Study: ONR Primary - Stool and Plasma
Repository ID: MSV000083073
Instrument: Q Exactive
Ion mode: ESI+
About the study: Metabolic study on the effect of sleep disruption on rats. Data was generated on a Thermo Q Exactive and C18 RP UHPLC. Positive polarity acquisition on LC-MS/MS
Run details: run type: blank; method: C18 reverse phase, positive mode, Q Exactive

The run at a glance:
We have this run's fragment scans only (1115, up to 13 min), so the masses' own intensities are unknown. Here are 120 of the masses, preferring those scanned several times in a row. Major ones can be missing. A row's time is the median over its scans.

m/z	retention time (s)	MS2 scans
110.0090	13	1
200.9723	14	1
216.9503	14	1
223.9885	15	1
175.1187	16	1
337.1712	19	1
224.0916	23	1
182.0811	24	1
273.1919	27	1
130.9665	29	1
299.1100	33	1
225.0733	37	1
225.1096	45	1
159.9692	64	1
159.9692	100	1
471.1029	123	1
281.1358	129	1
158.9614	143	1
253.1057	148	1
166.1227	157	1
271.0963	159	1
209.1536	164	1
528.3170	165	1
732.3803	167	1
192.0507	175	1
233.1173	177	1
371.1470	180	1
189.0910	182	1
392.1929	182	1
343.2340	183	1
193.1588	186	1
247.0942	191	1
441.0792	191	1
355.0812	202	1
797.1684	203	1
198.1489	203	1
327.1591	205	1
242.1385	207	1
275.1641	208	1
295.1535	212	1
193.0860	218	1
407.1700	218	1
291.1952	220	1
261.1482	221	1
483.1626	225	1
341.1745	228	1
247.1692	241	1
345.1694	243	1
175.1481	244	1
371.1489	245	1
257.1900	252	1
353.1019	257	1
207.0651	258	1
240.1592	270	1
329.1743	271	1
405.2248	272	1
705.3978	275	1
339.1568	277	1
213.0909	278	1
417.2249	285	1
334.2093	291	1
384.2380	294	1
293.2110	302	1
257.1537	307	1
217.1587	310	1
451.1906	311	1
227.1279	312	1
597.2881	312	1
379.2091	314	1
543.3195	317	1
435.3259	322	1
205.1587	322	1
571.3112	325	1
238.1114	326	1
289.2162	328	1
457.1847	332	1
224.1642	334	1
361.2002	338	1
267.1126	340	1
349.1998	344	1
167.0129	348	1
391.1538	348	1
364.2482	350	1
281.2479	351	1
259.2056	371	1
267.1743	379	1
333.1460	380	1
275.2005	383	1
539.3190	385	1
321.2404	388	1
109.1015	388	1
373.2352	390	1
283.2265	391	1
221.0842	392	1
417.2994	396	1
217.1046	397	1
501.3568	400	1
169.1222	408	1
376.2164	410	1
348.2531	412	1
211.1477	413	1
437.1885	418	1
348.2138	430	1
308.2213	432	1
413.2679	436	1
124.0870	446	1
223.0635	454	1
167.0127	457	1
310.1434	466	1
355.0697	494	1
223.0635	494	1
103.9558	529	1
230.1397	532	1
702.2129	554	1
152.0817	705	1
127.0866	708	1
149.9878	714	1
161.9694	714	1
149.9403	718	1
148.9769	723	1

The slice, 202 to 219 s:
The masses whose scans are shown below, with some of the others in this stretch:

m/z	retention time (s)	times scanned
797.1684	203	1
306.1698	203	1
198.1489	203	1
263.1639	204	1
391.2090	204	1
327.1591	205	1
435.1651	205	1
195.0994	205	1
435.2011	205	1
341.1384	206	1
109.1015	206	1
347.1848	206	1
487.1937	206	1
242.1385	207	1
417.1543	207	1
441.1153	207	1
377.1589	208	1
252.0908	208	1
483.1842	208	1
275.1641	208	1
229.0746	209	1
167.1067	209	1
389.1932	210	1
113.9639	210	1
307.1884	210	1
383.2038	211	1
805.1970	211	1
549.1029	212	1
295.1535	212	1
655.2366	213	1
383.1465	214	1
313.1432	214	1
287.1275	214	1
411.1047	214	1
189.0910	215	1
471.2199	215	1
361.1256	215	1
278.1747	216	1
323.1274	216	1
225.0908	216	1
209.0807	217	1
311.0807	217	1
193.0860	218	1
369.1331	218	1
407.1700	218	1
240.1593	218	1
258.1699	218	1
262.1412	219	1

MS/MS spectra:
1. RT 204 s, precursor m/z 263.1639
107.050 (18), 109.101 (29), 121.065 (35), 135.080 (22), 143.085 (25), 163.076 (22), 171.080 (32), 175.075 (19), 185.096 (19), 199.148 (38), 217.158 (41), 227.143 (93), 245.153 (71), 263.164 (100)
Ion formula C16H23O3+; adduct and structure open.
Candidates for C16H24O4 [M+H-H2O]+, with the chance of each: CC1CCCC=CC2CC(O)CC2C(O)C=CC(=O)O1 (24%); none of these (76%)
Peak assignments: 107.050 C7H7O+; 109.101 C8H13+; 121.065 C8H9O+; 135.080 C9H11O+; 143.085 C11H11+; 163.076 C10H11O2+; 175.075 C11H11O2+ (C5H12O lost); 185.096 C13H13O+; 199.148 C15H19+ (CH2O2 + H2O lost); 217.158 C15H21O+ (CH2O2 lost); 227.143 C16H19O+ (2 H2O lost); 245.153 C16H21O2+ (H2O lost); 263.164 C16H23O3+ precursor

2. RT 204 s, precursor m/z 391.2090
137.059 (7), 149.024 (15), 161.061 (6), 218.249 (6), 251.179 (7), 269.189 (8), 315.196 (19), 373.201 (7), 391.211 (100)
Ion C20H32NaO6+, likely [M+Na]+ of C20H32O6; structure open.
Candidates for C20H32O6 [M+Na]+, with the chance of each: 20-hydroxy-PGE2 (LMFA03010014), O=C(O)CCCC=CCC1C(=O)CC(O)C1C=CC(O)CCCCCO (11%); none of these (89%)
Peak assignments: 137.059 C8H9O2+; 149.024 C8H5O3+; 161.061 C10H9O2+; 269.189 C17H26NaO+; 315.196 C20H27O3+; 391.211 C20H32NaO6+ precursor

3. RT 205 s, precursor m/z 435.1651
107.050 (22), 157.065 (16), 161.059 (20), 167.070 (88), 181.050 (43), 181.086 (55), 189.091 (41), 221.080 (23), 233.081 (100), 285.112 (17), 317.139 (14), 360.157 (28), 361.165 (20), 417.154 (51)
Tentatively Ciwujiatone, COc1cc(C(=O)C2COC(c3cc(OC)c(O)c(OC)c3)C2CO)cc(OC)c1O or a related isomer (C22H26O9, [M+H]+).
Candidates for C22H26O9 [M+H]+, with the chance of each: Ciwujiatone, COc1cc(C(=O)C2COC(c3cc(OC)c(O)c(OC)c3)C2CO)cc(OC)c1O (45%); COc1cc(C2OCC3C2COC3(O)c2cc(OC)c(O)c(OC)c2)cc(OC)c1O (in silico) (3%); none of these (52%)
Peak assignments: 107.050 C7H7O+; 157.065 C11H9O+; 161.059 C10H9O2+; 167.070 C9H11O3+; 181.050 C9H9O4+; 181.086 C10H13O3+; 189.091 C12H13O2+; 233.081 C13H13O4+; 285.112 C17H17O4+; 317.139 C18H21O5+; 360.157 C20H24O6+•; 361.165 C20H25O6+ (C2H2O3 lost); 417.154 C22H25O8+ (H2O lost)

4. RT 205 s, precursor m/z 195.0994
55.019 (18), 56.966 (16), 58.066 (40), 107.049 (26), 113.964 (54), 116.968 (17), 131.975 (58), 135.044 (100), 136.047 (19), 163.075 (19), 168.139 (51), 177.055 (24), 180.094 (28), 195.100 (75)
No confident formula. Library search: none.

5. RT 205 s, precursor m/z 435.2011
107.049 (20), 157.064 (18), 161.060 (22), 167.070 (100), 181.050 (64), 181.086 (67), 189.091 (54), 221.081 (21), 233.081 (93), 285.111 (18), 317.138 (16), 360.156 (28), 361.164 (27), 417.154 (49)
Ion C23H31O8+, likely [M+H]+ of C23H30O8; structure open.
Peak assignments: 107.049 C7H7O+; 157.064 C11H9O+; 161.060 C10H9O2+; 167.070 C9H11O3+; 181.050 C9H9O4+; 181.086 C10H13O3+; 189.091 C12H13O2+; 221.081 C12H13O4+; 233.081 C13H13O4+

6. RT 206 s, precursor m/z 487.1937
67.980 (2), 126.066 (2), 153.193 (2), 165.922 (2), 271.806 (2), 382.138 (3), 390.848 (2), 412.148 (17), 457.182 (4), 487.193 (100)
Ion formula C24H32NaO9+; adduct and structure open. A better scan would help confirm this.

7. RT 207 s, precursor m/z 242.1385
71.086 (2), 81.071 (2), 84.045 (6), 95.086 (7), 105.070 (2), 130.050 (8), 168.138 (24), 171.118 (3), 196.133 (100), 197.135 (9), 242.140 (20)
Ion C12H20NO4+, likely [M+H]+ of C12H19NO4; structure open. Class: Carboxylic acids and derivatives.
Peak assignments: 84.045 C4H6NO+; 95.086 C7H11+; 130.050 C5H8NO3+; 168.138 C10H18NO+ (C2H2O3 lost); 196.133 C11H18NO2+ (CH2O2 lost); 242.140 C12H20NO4+ precursor

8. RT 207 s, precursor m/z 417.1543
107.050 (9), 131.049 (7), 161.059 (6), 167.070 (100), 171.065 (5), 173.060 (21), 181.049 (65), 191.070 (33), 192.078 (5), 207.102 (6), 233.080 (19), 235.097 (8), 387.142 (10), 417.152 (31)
Appears at about the same time as scan 3, and together they fit one molecule, C22H26O9, as [M+H]+ there and [M+H-H2O]+ here. The ion is then C22H25O8+.
Peak assignments: 107.050 C7H7O+; 131.049 C9H7O+; 167.070 C9H11O3+; 171.065 C8H11O4+; 173.060 C11H9O2+; 181.049 C9H9O4+; 191.070 C11H11O3+; 207.102 C12H15O3+; 233.080 C13H13O4+; 235.097 C13H15O4+; 417.152 C22H25O8+ precursor

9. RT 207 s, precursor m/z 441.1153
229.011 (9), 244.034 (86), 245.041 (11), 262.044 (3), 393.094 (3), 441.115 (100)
Best ion formula, uncertain: C21H22NaO9+. A better scan would help confirm this.
Peak assignments: 229.011 C10H6NaO5+; 244.034 C11H9NaO5+•; 441.115 C21H22NaO9+ precursor

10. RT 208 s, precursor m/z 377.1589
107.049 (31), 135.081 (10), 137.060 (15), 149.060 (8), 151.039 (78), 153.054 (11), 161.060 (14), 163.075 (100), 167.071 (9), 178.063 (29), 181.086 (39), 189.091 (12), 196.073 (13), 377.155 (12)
Ion C20H25O7+, likely [M+H]+ of C20H24O7; structure open.
Candidates for C20H24O7 [M+H]+, with the chance of each: COc1cc(C(=O)C(CO)Oc2ccc(CCCO)cc2OC)ccc1O (in silico) (14%); none of these (86%)
Peak assignments: 107.049 C7H7O+; 135.081 C9H11O+; 137.060 C8H9O2+; 149.060 C9H9O2+; 151.039 C8H7O3+; 153.054 C8H9O3+; 161.060 C10H9O2+; 163.075 C10H11O2+; 167.071 C9H11O3+; 178.063 C10H10O3+•; 181.086 C10H13O3+; 189.091 C12H13O2+; 196.073 C10H12O4+•

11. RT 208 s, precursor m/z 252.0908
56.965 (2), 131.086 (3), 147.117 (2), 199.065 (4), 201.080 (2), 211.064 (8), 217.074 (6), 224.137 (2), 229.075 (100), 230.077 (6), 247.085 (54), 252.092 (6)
Reads as metal adduct ion.

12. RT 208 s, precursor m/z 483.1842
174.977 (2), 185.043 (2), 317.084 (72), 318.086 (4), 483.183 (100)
Ion C21H32NaO11+, likely [M+Na]+ of C21H32O11; structure open.
Candidates for C21H32O11 [M+Na]+, with the chance of each: C=C(C)C1CC=C(C(=O)OC2OC(COC3OCC(O)C(O)C3O)C(O)C(O)C2O)CC1 (16%); CC1(C)C2CC=C(C(=O)OC3OC(COC4OCC(O)C(O)C4O)C(O)C(O)C3O)C1C2 (4%); none of these (80%)
Peak assignments: 317.084 C11H18NaO9+; 483.183 C21H32NaO11+ precursor

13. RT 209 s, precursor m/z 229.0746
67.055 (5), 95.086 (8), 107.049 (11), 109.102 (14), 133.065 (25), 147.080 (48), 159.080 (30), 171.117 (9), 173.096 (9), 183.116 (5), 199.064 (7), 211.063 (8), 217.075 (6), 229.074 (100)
Mass differences fit H2O to 211.063, CH2O to 199.064. Low-mass fragments fit 147.080 C10H11O+, 109.102 C8H13+, 107.049 C7H7O+, 95.086 C7H11+, 67.055 C5H7+. No confident formula. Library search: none.

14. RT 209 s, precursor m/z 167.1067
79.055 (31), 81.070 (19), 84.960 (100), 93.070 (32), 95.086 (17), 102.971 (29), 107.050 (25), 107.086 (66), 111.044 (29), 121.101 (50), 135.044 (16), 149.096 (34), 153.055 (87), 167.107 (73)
Ion formula C10H15O2+; adduct and structure open.
Peak assignments: 79.055 C6H7+ (C4H8O2 lost); 81.070 C6H9+ (C4H6O2 lost); 93.070 C7H9+ (C3H6O2 lost); 95.086 C7H11+ (C3H4O2 lost); 107.050 C7H7O+ (C3H8O lost); 107.086 C8H11+ (C2H4O2 lost); 111.044 C6H7O2+ (C4H8 lost); 121.101 C9H13+ (CH2O2 lost); 149.096 C10H13O+ (H2O lost); 167.107 C10H15O2+ precursor

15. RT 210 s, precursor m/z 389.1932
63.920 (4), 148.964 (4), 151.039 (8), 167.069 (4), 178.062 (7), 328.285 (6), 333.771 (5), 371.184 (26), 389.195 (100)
Best ion formula, uncertain: C20H30NaO6+.
Peak assignments: 151.039 C8H7O3+; 178.062 C10H10O3+•; 371.184 C20H28NaO5+ (H2O lost); 389.195 C20H30NaO6+ precursor

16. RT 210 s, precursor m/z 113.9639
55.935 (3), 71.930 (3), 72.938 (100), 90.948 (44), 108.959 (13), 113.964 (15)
Probably not a sample metabolite as such: iron adduct ion, FeC2H4NO+.

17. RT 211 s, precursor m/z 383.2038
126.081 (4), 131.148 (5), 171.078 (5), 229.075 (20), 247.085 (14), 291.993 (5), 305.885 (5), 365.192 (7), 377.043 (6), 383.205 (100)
Best ion formula, uncertain: C18H32NaO7+. A better scan would help confirm this.

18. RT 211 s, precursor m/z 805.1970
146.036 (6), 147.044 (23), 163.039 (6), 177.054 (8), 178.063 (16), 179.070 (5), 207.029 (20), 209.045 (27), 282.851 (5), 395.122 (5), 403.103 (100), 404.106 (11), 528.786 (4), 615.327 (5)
Best ion formula, uncertain: C40H37O18+.
Peak assignments: 147.044 C9H7O2+; 163.039 C9H7O3+; 177.054 C10H9O3+; 178.063 C10H10O3+•; 179.070 C10H11O3+; 207.029 C10H7O5+; 209.045 C10H9O5+; 403.103 C20H19O9+

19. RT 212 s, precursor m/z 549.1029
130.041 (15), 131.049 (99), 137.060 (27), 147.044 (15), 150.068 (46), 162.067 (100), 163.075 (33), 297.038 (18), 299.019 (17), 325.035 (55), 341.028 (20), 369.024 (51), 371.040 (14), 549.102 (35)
Best ion formula, uncertain: C28H21O12+.
Peak assignments: 130.041 C9H6O+•; 131.049 C9H7O+; 137.060 C8H9O2+; 147.044 C9H7O2+; 150.068 C9H10O2+•; 162.067 C10H10O2+•; 163.075 C10H11O2+; 325.035 C17H9O7+; 371.040 C18H11O9+; 549.102 C28H21O12+ precursor

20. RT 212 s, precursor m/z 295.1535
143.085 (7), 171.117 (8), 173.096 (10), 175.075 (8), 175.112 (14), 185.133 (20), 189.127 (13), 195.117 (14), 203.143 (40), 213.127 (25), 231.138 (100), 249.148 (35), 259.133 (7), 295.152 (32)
Ion formula C16H23O5+; adduct and structure open. This ion alone may not settle the call.
Peak assignments: 143.085 C11H11+; 171.117 C13H15+; 173.096 C12H13O+; 175.075 C11H11O2+; 175.112 C12H15O+; 185.133 C14H17+; 189.127 C13H17O+; 195.117 C15H15+; 203.143 C14H19O+ (C2H4O4 lost); 213.127 C15H17O+; 231.138 C15H19O2+ (CH2O2 + H2O lost); 259.133 C16H19O3+ (2 H2O lost); 295.152 C16H23O5+ precursor

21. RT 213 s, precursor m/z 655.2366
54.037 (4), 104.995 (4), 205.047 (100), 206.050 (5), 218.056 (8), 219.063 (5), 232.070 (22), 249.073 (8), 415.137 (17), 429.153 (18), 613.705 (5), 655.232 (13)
Ion C32H40NaO13+, likely [M+Na]+ of C32H40O13; structure open.
Candidates for C32H40O13 [M+Na]+, with the chance of each: COc1cc(C(O)C(CO)Oc2c(OC)cc(C(O)C(CO)Oc3c(OC)cc(C=CCO)cc3OC)cc2OC)ccc1O (in silico) (8%); COc1cc(C(O)C(CO)Oc2c(OC)cc(C=CCO)cc2OC)ccc1OC(CO)C(O)c1cc(OC)c(O)c(OC)c1 (in silico) (3%); none of these (89%)
Peak assignments: 104.995 C4H2NaO2+; 205.047 C9H10NaO4+; 219.063 C10H12NaO4+; 232.070 C11H13NaO4+•; 249.073 C11H14NaO5+; 415.137 C20H24NaO8+; 429.153 C21H26NaO8+; 655.232 C32H40NaO13+ precursor

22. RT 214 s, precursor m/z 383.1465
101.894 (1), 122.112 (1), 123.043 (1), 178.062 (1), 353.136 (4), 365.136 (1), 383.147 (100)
Best ion formula, uncertain: C20H24NaO6+.
Peak assignments: 178.062 C10H10O3+•; 353.136 C19H22NaO5+ (CH2O lost); 365.136 C20H22NaO5+ (H2O lost); 383.147 C20H24NaO6+ precursor

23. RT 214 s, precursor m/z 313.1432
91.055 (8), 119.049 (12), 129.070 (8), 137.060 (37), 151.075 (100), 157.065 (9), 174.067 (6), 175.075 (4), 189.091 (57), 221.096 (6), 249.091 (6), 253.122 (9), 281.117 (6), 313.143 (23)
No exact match. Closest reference: 1-(4-hydroxy-3-methoxyphenyl)-6-methoxy-2,3-dimethyl-3,4-dihydro-1H-naphthalene-2,7-diol, COc1cc(C2c3cc(O)c(OC)cc3CC(C)C2(C)O)ccc1O ([M+H-H2O]+ 327.1591), shifted by -14.0157 (-CH2). Ion formula C19H21O4+. Treat the relationship as a lead only.
Peak assignments: 91.055 C7H7+; 119.049 C8H7O+; 129.070 C10H9+; 137.060 C8H9O2+; 151.075 C9H11O2+; 157.065 C11H9O+; 175.075 C11H11O2+; 189.091 C12H13O2+; 313.143 C19H21O4+ precursor

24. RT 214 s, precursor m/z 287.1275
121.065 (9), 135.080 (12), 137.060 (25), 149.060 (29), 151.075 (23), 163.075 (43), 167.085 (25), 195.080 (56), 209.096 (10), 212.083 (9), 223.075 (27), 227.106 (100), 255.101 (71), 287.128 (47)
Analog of Rhapontigenin (COc1ccc(C=Cc2cc(O)cc(O)c2)cc1O); mass difference +28.0313, +C2H4. Likely C17H18O4, observed as [M+H]+. Treat the relationship as a lead only.
Peak assignments: 121.065 C8H9O+; 135.080 C9H11O+; 137.060 C8H9O2+; 149.060 C9H9O2+; 151.075 C9H11O2+; 163.075 C10H11O2+; 195.080 C14H11O+ (C3H8O3 lost); 209.096 C15H13O+ (C2H6O3 lost); 227.106 C15H15O2+ (C2H4O2 lost); 255.101 C16H15O3+ (CH4O lost); 287.128 C17H19O4+ precursor

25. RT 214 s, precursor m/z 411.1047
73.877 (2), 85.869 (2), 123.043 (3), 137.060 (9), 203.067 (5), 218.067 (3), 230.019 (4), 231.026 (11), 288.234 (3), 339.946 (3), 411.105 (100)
Ion formula C20H20NaO8+; adduct and structure open.
Candidates for C20H20O8 [M+Na]+, with the chance of each: COc1cc(C2Oc3c(OC)cc4c(c3OC2CO)OC(=O)CC4)ccc1O (17%); COc1c(OCC=C(C)CC2C=C(CO)C(=O)O2)c(O)cc2ccc(=O)oc12 (in silico) (3%); none of these (80%)
Peak assignments: 123.043 C5H8NaO2+; 137.060 C8H9O2+; 230.019 C10H7NaO5+•; 231.026 C10H8NaO5+; 411.105 C20H20NaO8+ precursor

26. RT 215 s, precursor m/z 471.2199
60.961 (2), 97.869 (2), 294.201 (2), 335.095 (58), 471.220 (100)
Best ion formula, uncertain: C21H36NaO10+.
Candidates for C21H36O10 [M+Na]+, with the chance of each: Linalyl beta-vicianoside, C=CC(C)(CCC=C(C)C)OC1OC(COC2OCC(O)C(O)C2O)C(O)C(O)C1O (4%); CC(C)=CCCC(C)=CCOC1OC(COC2OC(CO)C(O)C2O)C(O)C(O)C1O (4%); CC1=CCC(C(C)(C)OC2OC(COC3OCC(O)(CO)C3O)C(O)C(O)C2O)CC1 (3%); CC1=CCC(C(C)(C)OC2OC(COC3OCC(O)C(O)C3O)C(O)C(O)C2O)CC1 (3%); none of these (86%)
Peak assignments: 335.095 C11H20NaO10+; 471.220 C21H36NaO10+ precursor

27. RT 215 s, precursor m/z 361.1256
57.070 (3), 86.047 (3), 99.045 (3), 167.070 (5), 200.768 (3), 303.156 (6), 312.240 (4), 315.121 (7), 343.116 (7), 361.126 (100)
Best ion formula, uncertain: C17H22NaO7+.
Peak assignments: 57.070 C4H9+; 99.045 C5H7O2+; 167.070 C9H11O3+; 315.121 C16H20NaO5+ (CH2O2 lost); 343.116 C17H20NaO6+ (H2O lost); 361.126 C17H22NaO7+ precursor

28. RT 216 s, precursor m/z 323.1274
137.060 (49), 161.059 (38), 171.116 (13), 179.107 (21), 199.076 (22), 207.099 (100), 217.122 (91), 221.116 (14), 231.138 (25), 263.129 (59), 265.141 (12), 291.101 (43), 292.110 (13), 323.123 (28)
Best ion formula, uncertain: C20H19O4+.

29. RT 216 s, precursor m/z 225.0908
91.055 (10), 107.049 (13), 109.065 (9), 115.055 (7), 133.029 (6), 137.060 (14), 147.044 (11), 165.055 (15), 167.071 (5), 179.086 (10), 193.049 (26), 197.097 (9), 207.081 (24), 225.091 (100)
Ion C15H13O2+, likely [M+H]+ of C15H12O2; structure open.
Candidates for C15H12O2 [M+H]+, with the chance of each: S-dalbergione, C=CC(C1=CC(=O)C=CC1=O)c1ccccc1 (30%); 2-phenyl-2H-chromen-8-ol, Oc1cccc2c1OC(c1ccccc1)C=C2 (4%); 2-[(E)-3-phenylprop-2-enyl]cyclohexa-2,5-diene-1,4-dione, O=C1C=CC(=O)C(CC=Cc2ccccc2)=C1 (4%); none of these (62%)
Peak assignments: 91.055 C7H7+; 107.049 C7H7O+; 109.065 C7H9O+; 115.055 C9H7+; 133.029 C8H5O2+ (C7H8 lost); 137.060 C8H9O2+ (C7H4 lost); 147.044 C9H7O2+ (C6H6 lost); 179.086 C14H11+ (CH2O2 lost); 197.097 C14H13O+ (CO lost); 207.081 C15H11O+ (H2O lost); 225.091 C15H13O2+ precursor

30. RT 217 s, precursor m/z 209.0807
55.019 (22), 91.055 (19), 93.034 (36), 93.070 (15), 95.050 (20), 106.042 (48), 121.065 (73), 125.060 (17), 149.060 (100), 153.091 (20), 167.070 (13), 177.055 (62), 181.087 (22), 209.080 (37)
Ion formula C11H13O4+; adduct and structure open.
Peak assignments: 55.019 C3H3O+; 91.055 C7H7+; 93.034 C6H5O+; 93.070 C7H9+; 95.050 C6H7O+; 106.042 C7H6O+•; 121.065 C8H9O+ (C3H4O3 lost); 125.060 C7H9O2+ (C4H4O2 lost); 149.060 C9H9O2+ (C2H4O2 lost); 153.091 C9H13O2+ (C2O2 lost); 167.070 C9H11O3+ (C2H2O lost); 177.055 C10H9O3+ (CH4O lost); 181.087 C10H13O3+ (CO lost); 209.080 C11H13O4+ precursor

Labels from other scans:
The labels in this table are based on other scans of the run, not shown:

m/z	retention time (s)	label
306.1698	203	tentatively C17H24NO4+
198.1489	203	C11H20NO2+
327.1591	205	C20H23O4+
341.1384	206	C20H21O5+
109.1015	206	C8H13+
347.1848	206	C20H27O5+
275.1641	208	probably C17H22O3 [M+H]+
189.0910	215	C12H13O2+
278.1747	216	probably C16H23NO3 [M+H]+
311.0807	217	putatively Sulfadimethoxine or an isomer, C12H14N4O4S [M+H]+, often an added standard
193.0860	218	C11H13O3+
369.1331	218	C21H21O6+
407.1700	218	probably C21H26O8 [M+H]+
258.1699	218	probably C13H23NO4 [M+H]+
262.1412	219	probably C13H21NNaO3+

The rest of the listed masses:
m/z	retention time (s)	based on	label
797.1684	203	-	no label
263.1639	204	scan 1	C16H23O3+
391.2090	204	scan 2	probably C20H32O6 [M+Na]+
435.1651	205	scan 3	tentatively Ciwujiatone or an isomer, C22H26O9 [M+H]+
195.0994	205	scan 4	no label
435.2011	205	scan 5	probably C23H30O8 [M+H]+
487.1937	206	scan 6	probably C24H32NaO9+
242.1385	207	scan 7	probably C12H19NO4 [M+H]+
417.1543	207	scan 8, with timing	probably [M+H-H2O]+ of the molecule that gives 435.1651 (tentatively Ciwujiatone or an isomer)
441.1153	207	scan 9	tentatively C21H22NaO9+
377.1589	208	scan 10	probably C20H24O7 [M+H]+
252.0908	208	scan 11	probably a metal adduct ion
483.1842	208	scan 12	probably C21H32O11 [M+Na]+
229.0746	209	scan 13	no label
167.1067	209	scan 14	C10H15O2+
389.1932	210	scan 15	tentatively C20H30NaO6+
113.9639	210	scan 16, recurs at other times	probably an iron adduct ion (perhaps background, or a peak's tail)
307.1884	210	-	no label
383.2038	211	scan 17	tentatively C18H32NaO7+
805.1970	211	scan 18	tentatively C40H37O18+
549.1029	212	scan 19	tentatively C28H21O12+
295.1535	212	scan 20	probably C16H23O5+
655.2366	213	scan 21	probably C32H40O13 [M+Na]+
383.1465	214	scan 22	tentatively C20H24NaO6+
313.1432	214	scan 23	C19H21O4+
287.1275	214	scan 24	probably C17H18O4 [M+H]+
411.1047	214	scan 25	C20H20NaO8+
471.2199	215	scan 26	tentatively C21H36NaO10+
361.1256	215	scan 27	tentatively C17H22NaO7+
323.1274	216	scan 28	tentatively C20H19O4+
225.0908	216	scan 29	probably C15H12O2 [M+H]+
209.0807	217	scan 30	C11H13O4+
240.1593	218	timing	probably [M+H-H2O]+ of the molecule that gives 258.1699 (C13H23NO4)

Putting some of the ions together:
- At 205 s, 2 masses probably come from one molecule, tentatively Ciwujiatone or an isomer (C22H26O9): 435.1651 [M+H]+ and 417.1543 [M+H-H2O]+.
- At 218 s, 2 masses probably come from one molecule, C13H23NO4: 258.1699 [M+H]+ and 240.1593 [M+H-H2O]+.